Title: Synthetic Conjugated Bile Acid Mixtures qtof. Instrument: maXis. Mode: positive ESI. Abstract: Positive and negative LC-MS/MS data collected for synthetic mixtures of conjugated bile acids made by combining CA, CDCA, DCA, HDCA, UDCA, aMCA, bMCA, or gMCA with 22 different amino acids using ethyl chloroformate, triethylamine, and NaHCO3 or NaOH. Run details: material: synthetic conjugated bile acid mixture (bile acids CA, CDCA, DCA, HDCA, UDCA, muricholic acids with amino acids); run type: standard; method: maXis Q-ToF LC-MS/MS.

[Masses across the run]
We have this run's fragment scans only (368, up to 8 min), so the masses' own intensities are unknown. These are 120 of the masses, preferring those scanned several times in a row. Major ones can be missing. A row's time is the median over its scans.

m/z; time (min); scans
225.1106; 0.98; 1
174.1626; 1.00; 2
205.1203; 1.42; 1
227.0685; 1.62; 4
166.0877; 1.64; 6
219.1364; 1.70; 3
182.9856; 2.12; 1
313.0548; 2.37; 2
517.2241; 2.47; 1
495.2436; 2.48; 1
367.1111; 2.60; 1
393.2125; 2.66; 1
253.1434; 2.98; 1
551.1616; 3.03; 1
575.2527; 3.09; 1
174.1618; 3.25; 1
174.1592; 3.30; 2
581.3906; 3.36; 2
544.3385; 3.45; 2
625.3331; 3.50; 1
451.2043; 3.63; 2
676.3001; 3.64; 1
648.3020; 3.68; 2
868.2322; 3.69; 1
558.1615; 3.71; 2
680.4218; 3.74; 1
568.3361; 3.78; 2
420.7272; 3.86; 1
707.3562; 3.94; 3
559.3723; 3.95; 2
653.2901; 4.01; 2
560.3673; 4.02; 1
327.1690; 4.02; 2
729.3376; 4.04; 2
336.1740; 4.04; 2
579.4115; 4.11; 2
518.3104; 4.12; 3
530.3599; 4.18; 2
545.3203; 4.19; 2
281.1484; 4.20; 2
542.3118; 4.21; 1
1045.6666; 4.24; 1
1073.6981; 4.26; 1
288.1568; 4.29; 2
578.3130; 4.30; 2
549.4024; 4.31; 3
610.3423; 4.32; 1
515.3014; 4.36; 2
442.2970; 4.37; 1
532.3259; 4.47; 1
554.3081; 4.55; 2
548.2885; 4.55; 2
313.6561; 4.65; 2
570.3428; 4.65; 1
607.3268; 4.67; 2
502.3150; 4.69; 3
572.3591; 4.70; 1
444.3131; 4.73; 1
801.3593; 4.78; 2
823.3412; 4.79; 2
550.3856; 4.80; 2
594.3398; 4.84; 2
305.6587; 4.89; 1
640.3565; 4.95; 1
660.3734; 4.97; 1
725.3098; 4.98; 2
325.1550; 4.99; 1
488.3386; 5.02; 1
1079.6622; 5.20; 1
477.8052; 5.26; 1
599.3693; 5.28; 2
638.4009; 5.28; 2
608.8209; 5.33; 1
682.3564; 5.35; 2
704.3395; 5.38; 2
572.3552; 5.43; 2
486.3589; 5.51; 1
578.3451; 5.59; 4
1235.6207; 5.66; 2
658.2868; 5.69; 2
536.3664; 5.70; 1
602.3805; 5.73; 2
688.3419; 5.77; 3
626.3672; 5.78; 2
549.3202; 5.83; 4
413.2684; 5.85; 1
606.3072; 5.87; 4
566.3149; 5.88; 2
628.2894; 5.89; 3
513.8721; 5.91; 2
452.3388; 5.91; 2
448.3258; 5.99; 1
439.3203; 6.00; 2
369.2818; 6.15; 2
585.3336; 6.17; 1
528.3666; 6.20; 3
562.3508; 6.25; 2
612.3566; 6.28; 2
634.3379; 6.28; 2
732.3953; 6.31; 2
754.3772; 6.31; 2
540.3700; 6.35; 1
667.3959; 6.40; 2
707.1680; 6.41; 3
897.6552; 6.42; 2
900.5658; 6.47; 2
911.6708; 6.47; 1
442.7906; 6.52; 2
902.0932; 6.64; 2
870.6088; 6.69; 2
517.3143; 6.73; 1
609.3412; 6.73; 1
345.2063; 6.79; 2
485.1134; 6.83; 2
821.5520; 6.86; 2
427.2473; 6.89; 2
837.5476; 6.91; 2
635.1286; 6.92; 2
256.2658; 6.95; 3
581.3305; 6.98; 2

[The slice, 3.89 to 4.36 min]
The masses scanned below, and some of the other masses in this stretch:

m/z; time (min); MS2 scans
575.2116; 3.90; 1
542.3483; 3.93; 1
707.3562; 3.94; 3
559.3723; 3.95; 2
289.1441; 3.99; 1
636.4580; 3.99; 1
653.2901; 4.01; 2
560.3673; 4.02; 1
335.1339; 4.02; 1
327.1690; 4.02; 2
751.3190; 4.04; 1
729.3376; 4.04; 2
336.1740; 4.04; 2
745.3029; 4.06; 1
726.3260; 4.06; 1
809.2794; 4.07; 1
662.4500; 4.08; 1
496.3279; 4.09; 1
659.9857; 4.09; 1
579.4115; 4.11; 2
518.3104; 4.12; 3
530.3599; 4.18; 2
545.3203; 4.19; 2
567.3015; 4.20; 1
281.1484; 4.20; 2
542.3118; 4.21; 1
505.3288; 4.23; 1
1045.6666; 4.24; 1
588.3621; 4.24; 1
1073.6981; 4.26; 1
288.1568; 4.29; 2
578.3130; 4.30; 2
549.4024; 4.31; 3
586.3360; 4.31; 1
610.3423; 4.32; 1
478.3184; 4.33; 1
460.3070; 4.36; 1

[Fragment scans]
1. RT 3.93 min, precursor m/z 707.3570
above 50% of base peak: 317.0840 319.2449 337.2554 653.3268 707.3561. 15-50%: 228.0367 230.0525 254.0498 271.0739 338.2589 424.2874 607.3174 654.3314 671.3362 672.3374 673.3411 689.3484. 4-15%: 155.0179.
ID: Best ion formula, uncertain: C36H55N2O10S+. Estimated probability 0.69.
Fragment ions:
- 155.0179 C7H7O2S+
- 228.0367 C5H10NO9+
- 230.0525 C5H12NO9+
- 254.0498 C11H12NO4S+
- 271.0739 C14H11N2O4+
- 424.2874 C27H38NO3+
- 653.3268 C36H49N2O7S+ (loss of 3 H2O)
- 654.3314 C33H52NO10S+ (loss of C3H3N)
- 671.3362 C36H51N2O8S+ (loss of 2 H2O)
- 689.3484 C36H53N2O9S+ (loss of H2O)
- 707.3561 C36H55N2O10S+ (precursor)

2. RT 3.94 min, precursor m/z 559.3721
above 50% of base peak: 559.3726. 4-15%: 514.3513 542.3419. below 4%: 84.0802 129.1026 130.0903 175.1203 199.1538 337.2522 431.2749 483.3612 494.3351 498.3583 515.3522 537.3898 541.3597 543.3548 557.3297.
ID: Likely Lys-CA, CC(CCC(=O)NC(CCCCN)C(=O)O)C1CCC2C3C(O)CC4CC(O)CCC4(C)C3CC(O)C12C or a close isomer (C30H52N2O6, [M+Na]+). Estimated probability 0.84.
Candidates for C30H52N2O6 [M+Na]+, with the chance of each:
- Lys-CA, CC(CCC(=O)NC(CCCCN)C(=O)O)C1CCC2C3C(O)CC4CC(O)CCC4(C)C3CC(O)C12C 0.31
- CC(CCC(=O)NC(CCCCN)C(=O)O)C1C(O)CC2C3C(O)CC4CC(O)CCC4(C)C3CCC21C (in silico) 0.04
- something else 0.65
Fragment ions:
- 84.0802 C5H10N+
- 129.1026 C6H13N2O+
- 498.3583 C29H49NNaO4+ (loss of CH3NO2)
- 514.3513 C29H49NNaO5+ (loss of CH3NO)
- 559.3726 C30H52N2NaO6+ (precursor)

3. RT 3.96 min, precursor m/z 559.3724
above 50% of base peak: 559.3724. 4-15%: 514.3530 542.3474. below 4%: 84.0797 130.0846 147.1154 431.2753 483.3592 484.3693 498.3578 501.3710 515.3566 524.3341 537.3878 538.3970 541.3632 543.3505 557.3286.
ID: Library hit: Lys-CA; C30H52N2O6; [M+Na]+; CC(CCC(=O)NC(CCCCN)C(=O)O)C1CCC2C3C(O)CC4CC(O)CCC4(C)C3CC(O)C12C.
Fragment ions:
- 484.3693 C27H50NO6+ (loss of C3H2NNa)
- 498.3578 C29H49NNaO4+ (loss of CH3NO2)
- 514.3530 C29H49NNaO5+ (loss of CH3NO)
- 541.3632 C30H50N2NaO5+ (loss of H2O)
- 542.3474 C30H49NNaO6+ (loss of NH3)
- 559.3724 C30H52N2NaO6+ (precursor)

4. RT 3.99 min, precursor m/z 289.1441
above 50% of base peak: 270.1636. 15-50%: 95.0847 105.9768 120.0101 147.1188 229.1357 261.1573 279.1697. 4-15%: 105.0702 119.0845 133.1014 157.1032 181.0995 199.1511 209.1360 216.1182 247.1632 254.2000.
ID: Best ion formula, uncertain: C17H21O4+. Some main peaks are unassigned, so the spectrum may be mixed.

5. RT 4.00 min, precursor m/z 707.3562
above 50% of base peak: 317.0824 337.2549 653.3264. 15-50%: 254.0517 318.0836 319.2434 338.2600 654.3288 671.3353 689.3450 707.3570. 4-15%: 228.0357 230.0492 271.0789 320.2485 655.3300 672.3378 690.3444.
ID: Best ion formula, uncertain: C36H55N2O10S+. Estimated probability 0.69.
Fragment ions:
- 230.0492 C9H12NO4S+
- 653.3264 C36H49N2O7S+ (loss of 3 H2O)
- 671.3353 C36H51N2O8S+ (loss of 2 H2O)
- 707.3570 C36H55N2O10S+ (precursor)

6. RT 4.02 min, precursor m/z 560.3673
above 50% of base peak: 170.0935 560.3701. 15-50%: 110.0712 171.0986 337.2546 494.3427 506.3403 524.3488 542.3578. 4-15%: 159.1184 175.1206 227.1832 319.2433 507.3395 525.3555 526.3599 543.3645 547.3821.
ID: Level 3: related to the [M+H]+ ion of His-CA, CC(CCC(=O)NC(Cc1c[nH]cn1)C(=O)O)C1CCC2C3C(O)CC4CC(O)CCC4(C)C3CC(O)C12C, with +CH2 (+14.0157 Da). Likely C31H49N3O6, observed as [M+H]+. Reads as one more CH2 (methylated form or homolog). The link is tentative.
Fragment ions:
- 110.0712 C5H8N3+
- 159.1184 C12H15+
- 170.0935 C7H12N3O2+
- 319.2433 C24H31+
- 337.2546 C24H33O+
- 506.3403 C31H44N3O3+ (loss of 3 H2O)
- 524.3488 C31H46N3O4+ (loss of 2 H2O)
- 560.3701 C31H50N3O6+ (precursor)

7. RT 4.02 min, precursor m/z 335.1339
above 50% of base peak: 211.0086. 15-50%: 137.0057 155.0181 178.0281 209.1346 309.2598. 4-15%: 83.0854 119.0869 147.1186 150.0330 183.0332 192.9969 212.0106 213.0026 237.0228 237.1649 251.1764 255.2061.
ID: Small ions: 147.1186 C11H15+, 119.0869 C9H11+, 83.0854 C6H11+.

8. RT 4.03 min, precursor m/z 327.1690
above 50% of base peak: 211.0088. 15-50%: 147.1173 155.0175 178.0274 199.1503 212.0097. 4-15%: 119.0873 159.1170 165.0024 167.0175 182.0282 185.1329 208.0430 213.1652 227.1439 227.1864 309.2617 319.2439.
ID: Small ions: 119.0873 C9H11+.

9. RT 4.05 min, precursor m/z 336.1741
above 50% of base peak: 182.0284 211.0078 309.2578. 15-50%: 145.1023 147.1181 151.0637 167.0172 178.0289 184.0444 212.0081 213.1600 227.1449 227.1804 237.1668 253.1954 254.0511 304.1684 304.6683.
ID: Small ions: 147.1181 C11H15+, 145.1023 C11H13+.

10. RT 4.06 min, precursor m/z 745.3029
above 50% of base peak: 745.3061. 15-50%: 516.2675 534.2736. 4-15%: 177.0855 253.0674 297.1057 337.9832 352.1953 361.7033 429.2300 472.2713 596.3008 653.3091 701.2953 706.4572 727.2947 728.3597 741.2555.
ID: Losses from the precursor: H2O to 727.2947.

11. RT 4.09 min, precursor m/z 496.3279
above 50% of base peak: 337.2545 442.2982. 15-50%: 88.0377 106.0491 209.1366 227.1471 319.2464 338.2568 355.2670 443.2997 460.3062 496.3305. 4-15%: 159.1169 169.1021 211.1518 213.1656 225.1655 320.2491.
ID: C27H45NO7, [M+H]+: Ser-CA or an isomer (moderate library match). CC(CCC(=O)NC(CO)C(=O)O)C1CCC2C3C(O)CC4CC(O)CCC4(C)C3CC(O)C12C.
Fragment ions:
- 159.1169 C12H15+
- 213.1656 C16H21+
- 225.1655 C17H21+
- 319.2464 C24H31+
- 337.2545 C24H33O+
- 338.2568 C16H36NO6+
- 355.2670 C24H35O2+
- 442.2982 C27H40NO4+ (loss of 3 H2O)
- 460.3062 C27H42NO5+ (loss of 2 H2O)
- 496.3305 C27H46NO7+ (precursor)

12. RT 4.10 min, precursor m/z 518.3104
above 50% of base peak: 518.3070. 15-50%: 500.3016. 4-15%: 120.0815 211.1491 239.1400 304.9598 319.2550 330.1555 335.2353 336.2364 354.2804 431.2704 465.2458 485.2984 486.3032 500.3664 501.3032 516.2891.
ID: Comes out with scan 11, and together they fit one molecule, C27H45NO7, as [M+H]+ there and [M+Na]+ here. Without that clue: Losses from the precursor: H2O to 500.3016. Small ions: 120.0815 C8H10N+. Often a marker: 120.0815 (phenylalanine immonium); isomers are possible.

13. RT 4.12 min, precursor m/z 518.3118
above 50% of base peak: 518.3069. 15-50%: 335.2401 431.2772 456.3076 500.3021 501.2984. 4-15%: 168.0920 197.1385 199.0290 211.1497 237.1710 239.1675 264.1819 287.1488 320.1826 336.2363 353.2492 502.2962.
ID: Appears at about the same time as scan 11, and the two masses fit one molecule, C27H45NO7, as [M+H]+ there and [M+Na]+ here. Without that clue: Losses from the precursor: H2O to 500.3021. Tentative formulas, best first: C24H49NNaO7S+ 0.16; C27H45NNaO7+ 0.12.

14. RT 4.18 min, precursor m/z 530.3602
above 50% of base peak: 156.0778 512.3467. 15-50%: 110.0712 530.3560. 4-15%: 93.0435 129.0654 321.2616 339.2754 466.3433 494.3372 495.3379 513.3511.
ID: Likely His-DCA, CC(CCC(=O)NC(Cc1cnc[nH]1)C(=O)O)C1CCC2C3CCC4CC(O)CCC4(C)C3CC(O)C12C or a close isomer (C30H47N3O5, [M+H]+). Estimated probability 0.72. Class: Steroids and steroid derivatives.
Fragment ions:
- 110.0712 C5H8N3+
- 156.0778 C6H10N3O2+
- 321.2616 C24H33+
- 494.3372 C30H44N3O3+ (loss of 2 H2O)

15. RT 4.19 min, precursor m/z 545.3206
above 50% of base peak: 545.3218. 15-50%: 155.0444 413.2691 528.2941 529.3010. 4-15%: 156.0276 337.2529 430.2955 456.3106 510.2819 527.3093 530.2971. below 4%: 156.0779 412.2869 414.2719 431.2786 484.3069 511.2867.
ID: C28H46N2NaO7+; most likely C28H46N2O7 as [M+Na]+. No structure assigned. Estimated probability 0.94. Class: Steroids and steroid derivatives.
Fragment ions:
- 155.0444 C4H8N2NaO3+
- 156.0276 C4H7NNaO4+
- 484.3069 C27H43NNaO5+ (loss of CH3NO2)
- 527.3093 C28H44N2NaO6+ (loss of H2O)
- 528.2941 C28H43NNaO7+ (loss of NH3)
- 545.3218 C28H46N2NaO7+ (precursor)

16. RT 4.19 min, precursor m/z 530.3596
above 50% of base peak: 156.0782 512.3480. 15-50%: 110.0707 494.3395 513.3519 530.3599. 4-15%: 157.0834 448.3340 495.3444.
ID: Likely His-DCA, CC(CCC(=O)NC(Cc1cnc[nH]1)C(=O)O)C1CCC2C3CCC4CC(O)CCC4(C)C3CC(O)C12C or a close isomer (C30H47N3O5, [M+H]+). Estimated probability 0.74. Class: Steroids and steroid derivatives.
Fragment ions:
- 110.0707 C5H8N3+
- 156.0782 C6H10N3O2+
- 448.3340 C29H42N3O+
- 494.3395 C30H44N3O3+ (loss of 2 H2O)
- 512.3480 C30H46N3O4+ (loss of H2O)
- 530.3599 C30H48N3O5+ (precursor)

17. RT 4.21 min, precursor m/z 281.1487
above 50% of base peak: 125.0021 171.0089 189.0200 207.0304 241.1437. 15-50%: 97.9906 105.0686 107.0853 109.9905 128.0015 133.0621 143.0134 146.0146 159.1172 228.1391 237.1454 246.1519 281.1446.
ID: Not annotated.

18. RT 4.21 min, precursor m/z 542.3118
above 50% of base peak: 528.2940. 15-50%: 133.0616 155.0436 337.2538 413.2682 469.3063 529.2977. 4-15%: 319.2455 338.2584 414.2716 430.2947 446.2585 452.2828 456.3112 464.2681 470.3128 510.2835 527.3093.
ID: Losses from the precursor: C3H2O3 to 456.3112, C5H7NO3 to 413.2682.

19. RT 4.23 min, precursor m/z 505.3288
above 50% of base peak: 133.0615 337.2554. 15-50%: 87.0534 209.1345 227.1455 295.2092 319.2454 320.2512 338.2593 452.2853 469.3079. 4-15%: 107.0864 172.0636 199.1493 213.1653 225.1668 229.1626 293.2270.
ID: Ion formula C28H45N2O6+; adduct and structure open. Estimated probability 1.00.
Fragment ions:
- 107.0864 C8H11+
- 133.0615 C4H9N2O3+
- 199.1493 C15H19+
- 209.1345 C16H17+
- 213.1653 C16H21+
- 225.1668 C17H21+
- 227.1455 C16H19O+
- 295.2092 C21H27O+
- 337.2554 C24H33O+
- 452.2853 C28H38NO4+ (loss of 2 H2O + NH3)
- 469.3079 C28H41N2O4+ (loss of 2 H2O)

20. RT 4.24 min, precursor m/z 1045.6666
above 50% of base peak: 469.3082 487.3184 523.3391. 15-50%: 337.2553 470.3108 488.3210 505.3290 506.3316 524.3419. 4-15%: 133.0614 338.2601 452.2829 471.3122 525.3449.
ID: Comes out with scan 15, and together they fit one molecule, C28H46N2O7, as [M+Na]+ there and [2M+H]+ here. The ion is then C56H93N4O14+.
Fragment ions:
- 133.0614 C4H9N2O3+
- 337.2553 C24H33O+

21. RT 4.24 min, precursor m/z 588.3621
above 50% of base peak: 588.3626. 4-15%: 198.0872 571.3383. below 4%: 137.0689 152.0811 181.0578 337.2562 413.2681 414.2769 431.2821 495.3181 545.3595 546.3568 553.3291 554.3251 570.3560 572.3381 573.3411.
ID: Neutral formula C30H51N3O7 ([M+Na]+); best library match Citrulline-CA, SMILES CC(CCC(=O)NC(CCCNC(N)=O)C(=O)O)C1CCC2C3C(O)CC4CC(O)CCC4(C)C3CC(O)C12C.
Fragment ions:
- 137.0689 C5H10N2NaO+
- 152.0811 C5H11N3NaO+
- 337.2562 C24H33O+
- 545.3595 C29H50N2NaO6+ (loss of HNCO)
- 570.3560 C30H49N3NaO6+ (loss of H2O)
- 571.3383 C30H48N2NaO7+ (loss of NH3)
- 572.3381 C29H47N3NaO7+ (loss of CH4)
- 588.3626 C30H51N3NaO7+ (precursor)

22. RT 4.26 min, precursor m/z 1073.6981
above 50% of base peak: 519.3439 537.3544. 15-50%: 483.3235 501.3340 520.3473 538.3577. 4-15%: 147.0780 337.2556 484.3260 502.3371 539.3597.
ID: Ion formula C58H97N4O14+; adduct and structure open.

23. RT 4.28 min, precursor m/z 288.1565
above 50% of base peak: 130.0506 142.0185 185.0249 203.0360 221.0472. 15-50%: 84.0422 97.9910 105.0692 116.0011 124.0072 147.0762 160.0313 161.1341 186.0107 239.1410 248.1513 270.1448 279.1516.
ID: Small ions: 161.1341 C12H17+, 147.0762 C5H11N2O3+.

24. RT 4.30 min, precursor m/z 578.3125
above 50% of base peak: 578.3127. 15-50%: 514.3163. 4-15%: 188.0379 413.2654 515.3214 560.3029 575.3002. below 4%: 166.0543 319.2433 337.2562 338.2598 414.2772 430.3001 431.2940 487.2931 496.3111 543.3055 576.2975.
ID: Best ion formula, uncertain: C29H49NNaO7S+. Estimated probability 0.78.
Candidates for C29H49NO7S [M+Na]+, with the chance of each:
- CC(CCC(=O)NC(CCS(C)=O)C(=O)O)C1CCC2C3C(O)CC4CC(O)CCC4(C)C3CC(O)C12C (in silico) 0.09
- CC(CCC(=O)N1CCCC(S(=O)(=O)O)C1)C1CCC2C3C(O)CC4CC(O)CCC4(C)C3CC(O)C12C 0.03
- something else 0.88
Fragment ions:
- 166.0543 C5H12NO3S+
- 514.3163 C28H45NNaO6+ (loss of CH4OS)
- 560.3029 C29H47NNaO6S+ (loss of H2O)
- 578.3127 C29H49NNaO7S+ (precursor)

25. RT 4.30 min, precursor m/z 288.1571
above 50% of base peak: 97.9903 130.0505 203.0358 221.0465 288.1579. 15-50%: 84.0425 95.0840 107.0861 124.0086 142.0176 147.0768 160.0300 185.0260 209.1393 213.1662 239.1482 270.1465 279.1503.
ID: Losses from the precursor: H2O to 270.1465. Small ions: 147.0768 C5H11N2O3+, 107.0861 C8H11+.

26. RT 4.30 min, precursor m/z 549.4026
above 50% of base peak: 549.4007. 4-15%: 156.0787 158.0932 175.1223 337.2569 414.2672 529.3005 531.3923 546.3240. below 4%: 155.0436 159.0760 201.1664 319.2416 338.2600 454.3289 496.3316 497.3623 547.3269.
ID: Losses from the precursor: H2O to 531.3923.

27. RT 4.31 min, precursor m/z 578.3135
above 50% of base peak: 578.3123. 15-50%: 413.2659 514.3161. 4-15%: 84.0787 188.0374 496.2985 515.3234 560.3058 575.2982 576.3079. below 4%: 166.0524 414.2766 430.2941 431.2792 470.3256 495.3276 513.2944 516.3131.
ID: Best ion formula, uncertain: C29H49NNaO7S+. Estimated probability 0.82.
Candidates for C29H49NO7S [M+Na]+, with the chance of each:
- CC(CCC(=O)NC(CCS(C)=O)C(=O)O)C1CCC2C3C(O)CC4CC(O)CCC4(C)C3CC(O)C12C (in silico) 0.09
- CC(CCC(=O)N1CCCC(S(=O)(=O)O)C1)C1CCC2C3C(O)CC4CC(O)CCC4(C)C3CC(O)C12C 0.05
- something else 0.86
Fragment ions:
- 166.0524 C8H8NO3+
- 413.2659 C24H38NaO4+
- 430.2941 C24H41NNaO4+
- 470.3256 C27H45NNaO4+
- 513.2944 C27H45O7S+ (loss of C2H4NNa)
- 514.3161 C28H45NNaO6+ (loss of CH4OS)
- 560.3058 C29H47NNaO6S+ (loss of H2O)

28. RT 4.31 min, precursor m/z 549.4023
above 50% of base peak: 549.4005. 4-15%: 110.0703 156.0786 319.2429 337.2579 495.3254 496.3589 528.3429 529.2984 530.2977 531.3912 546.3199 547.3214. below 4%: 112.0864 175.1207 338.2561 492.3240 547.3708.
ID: Losses from the precursor: H2O to 531.3912.

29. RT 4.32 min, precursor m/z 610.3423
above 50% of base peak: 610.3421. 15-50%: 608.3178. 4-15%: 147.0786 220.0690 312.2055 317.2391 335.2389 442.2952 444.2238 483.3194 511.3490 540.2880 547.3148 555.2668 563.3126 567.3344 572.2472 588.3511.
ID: Comes out with scan 21, and together they fit one molecule, C30H51N3O7, as [M+Na]+ there and [M+2Na-H]+ here. From this scan alone: Best ion formula, uncertain: C33H49NNaO8+. A better scan would help confirm this. Estimated probability 0.61.
Fragment ions:
- 147.0786 C8H12NaO+
- 312.2055 C13H30NO7+
- 511.3490 C32H47O5+ (loss of CH2NNaO3)
- 567.3344 C32H48NaO7+ (loss of HNCO)
- 610.3421 C33H49NNaO8+ (precursor)

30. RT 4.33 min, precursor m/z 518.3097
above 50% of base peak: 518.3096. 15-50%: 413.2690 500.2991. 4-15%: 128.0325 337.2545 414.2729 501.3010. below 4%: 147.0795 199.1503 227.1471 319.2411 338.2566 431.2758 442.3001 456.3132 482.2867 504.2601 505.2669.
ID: This mass peaks at the same time as that of scan 11, and the two masses fit one molecule, C27H45NO7, as [M+H]+ there and [M+Na]+ here. That would make the ion C27H45NNaO7+.
Fragment ions:
- 128.0325 C3H7NNaO3+
- 147.0795 C8H12NaO+
- 199.1503 C15H19+
- 442.3001 C27H40NO4+
- 456.3132 C26H43NNaO4+ (loss of CH2O3)
- 500.2991 C27H43NNaO6+ (loss of H2O)
- 518.3096 C27H45NNaO7+ (precursor)

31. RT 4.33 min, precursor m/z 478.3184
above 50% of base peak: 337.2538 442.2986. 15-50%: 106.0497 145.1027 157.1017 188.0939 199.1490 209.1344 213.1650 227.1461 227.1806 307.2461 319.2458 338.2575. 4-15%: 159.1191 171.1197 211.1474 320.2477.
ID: Level 2: Ser-CA | C27H45NO7 | [M+H-H2O]+ | CC(CCC(=O)NC(CO)C(=O)O)C1CCC2C3C(O)CC4CC(O)CCC4(C)C3CC(O)C12C.
Fragment ions:
- 106.0497 C3H8NO3+
- 145.1027 C11H13+
- 157.1017 C12H13+
- 159.1191 C12H15+
- 188.0939 C8H14NO4+ (*C(C)CCC(=O)NC(CO)C(=O)O)
- 199.1490 C15H19+
- 209.1344 C16H17+
- 213.1650 C16H21+
- 227.1461 C16H19O+
- 227.1806 C17H23+
- 319.2458 C24H31+
- 337.2538 C24H33O+
- 442.2986 C27H40NO4+ (loss of 2 H2O)

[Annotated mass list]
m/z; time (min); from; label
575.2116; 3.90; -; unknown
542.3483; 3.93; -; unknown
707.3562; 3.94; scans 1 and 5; tentatively C36H55N2O10S+
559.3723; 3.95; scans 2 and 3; likely Lys-CA or an isomer, C30H52N2O6 [M+Na]+
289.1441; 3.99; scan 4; tentatively C17H21O4+ (the spectrum may be mixed)
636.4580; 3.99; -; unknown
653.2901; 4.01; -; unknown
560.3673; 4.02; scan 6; probably C31H49N3O6 [M+H]+
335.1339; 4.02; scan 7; unknown
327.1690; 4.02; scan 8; unknown
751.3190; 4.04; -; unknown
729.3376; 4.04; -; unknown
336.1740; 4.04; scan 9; unknown
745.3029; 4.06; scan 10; unknown
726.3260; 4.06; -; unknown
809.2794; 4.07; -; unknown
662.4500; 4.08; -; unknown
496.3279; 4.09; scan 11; tentatively Ser-CA or an isomer, C27H45NO7 [M+H]+
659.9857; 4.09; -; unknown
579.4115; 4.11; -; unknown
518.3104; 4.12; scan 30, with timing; probably [M+Na]+ of the molecule that gives 496.3279 (tentatively Ser-CA or an isomer)
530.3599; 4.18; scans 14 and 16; likely His-DCA or an isomer, C30H47N3O5 [M+H]+
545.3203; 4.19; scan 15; probably C28H46N2O7 [M+Na]+
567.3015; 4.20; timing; probably [M+2Na-H]+ of the molecule that gives 545.3203 (C28H46N2O7)
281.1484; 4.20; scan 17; unknown
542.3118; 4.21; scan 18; unknown
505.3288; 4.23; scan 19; C28H45N2O6+
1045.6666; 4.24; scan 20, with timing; probably [2M+H]+ of the molecule that gives 545.3203 (C28H46N2O7)
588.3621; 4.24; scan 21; putatively Citrulline-CA, C30H51N3O7 [M+Na]+
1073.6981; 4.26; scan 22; probably C58H97N4O14+
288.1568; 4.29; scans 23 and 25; unknown
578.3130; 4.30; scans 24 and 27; tentatively C29H49NNaO7S+
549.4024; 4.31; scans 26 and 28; unknown
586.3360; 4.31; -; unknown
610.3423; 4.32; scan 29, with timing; tentatively C33H49NNaO8+, though it may just be [M+2Na-H]+ of the molecule that gives 588.3621 (putatively Citrulline-CA)
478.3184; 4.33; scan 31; putatively Ser-CA, C27H45NO7 [M+H-H2O]+
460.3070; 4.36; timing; probably [M+H-2H2O]+ of the molecule that gives 478.3184 (putatively Ser-CA)

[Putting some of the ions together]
- At 4.09 min, 2 masses probably come from one molecule, tentatively Ser-CA or an isomer (C27H45NO7): 496.3279 [M+H]+ and 518.3104 [M+Na]+.
- At 4.19 min, 3 masses probably come from one molecule, C28H46N2O7: 545.3203 [M+Na]+, 567.3015 [M+2Na-H]+ and 1045.6666 [2M+H]+.
- At 4.33 min, 2 masses probably come from one molecule, putatively Ser-CA (C27H45NO7): 478.3184 [M+H-H2O]+ and 460.3070 [M+H-2H2O]+.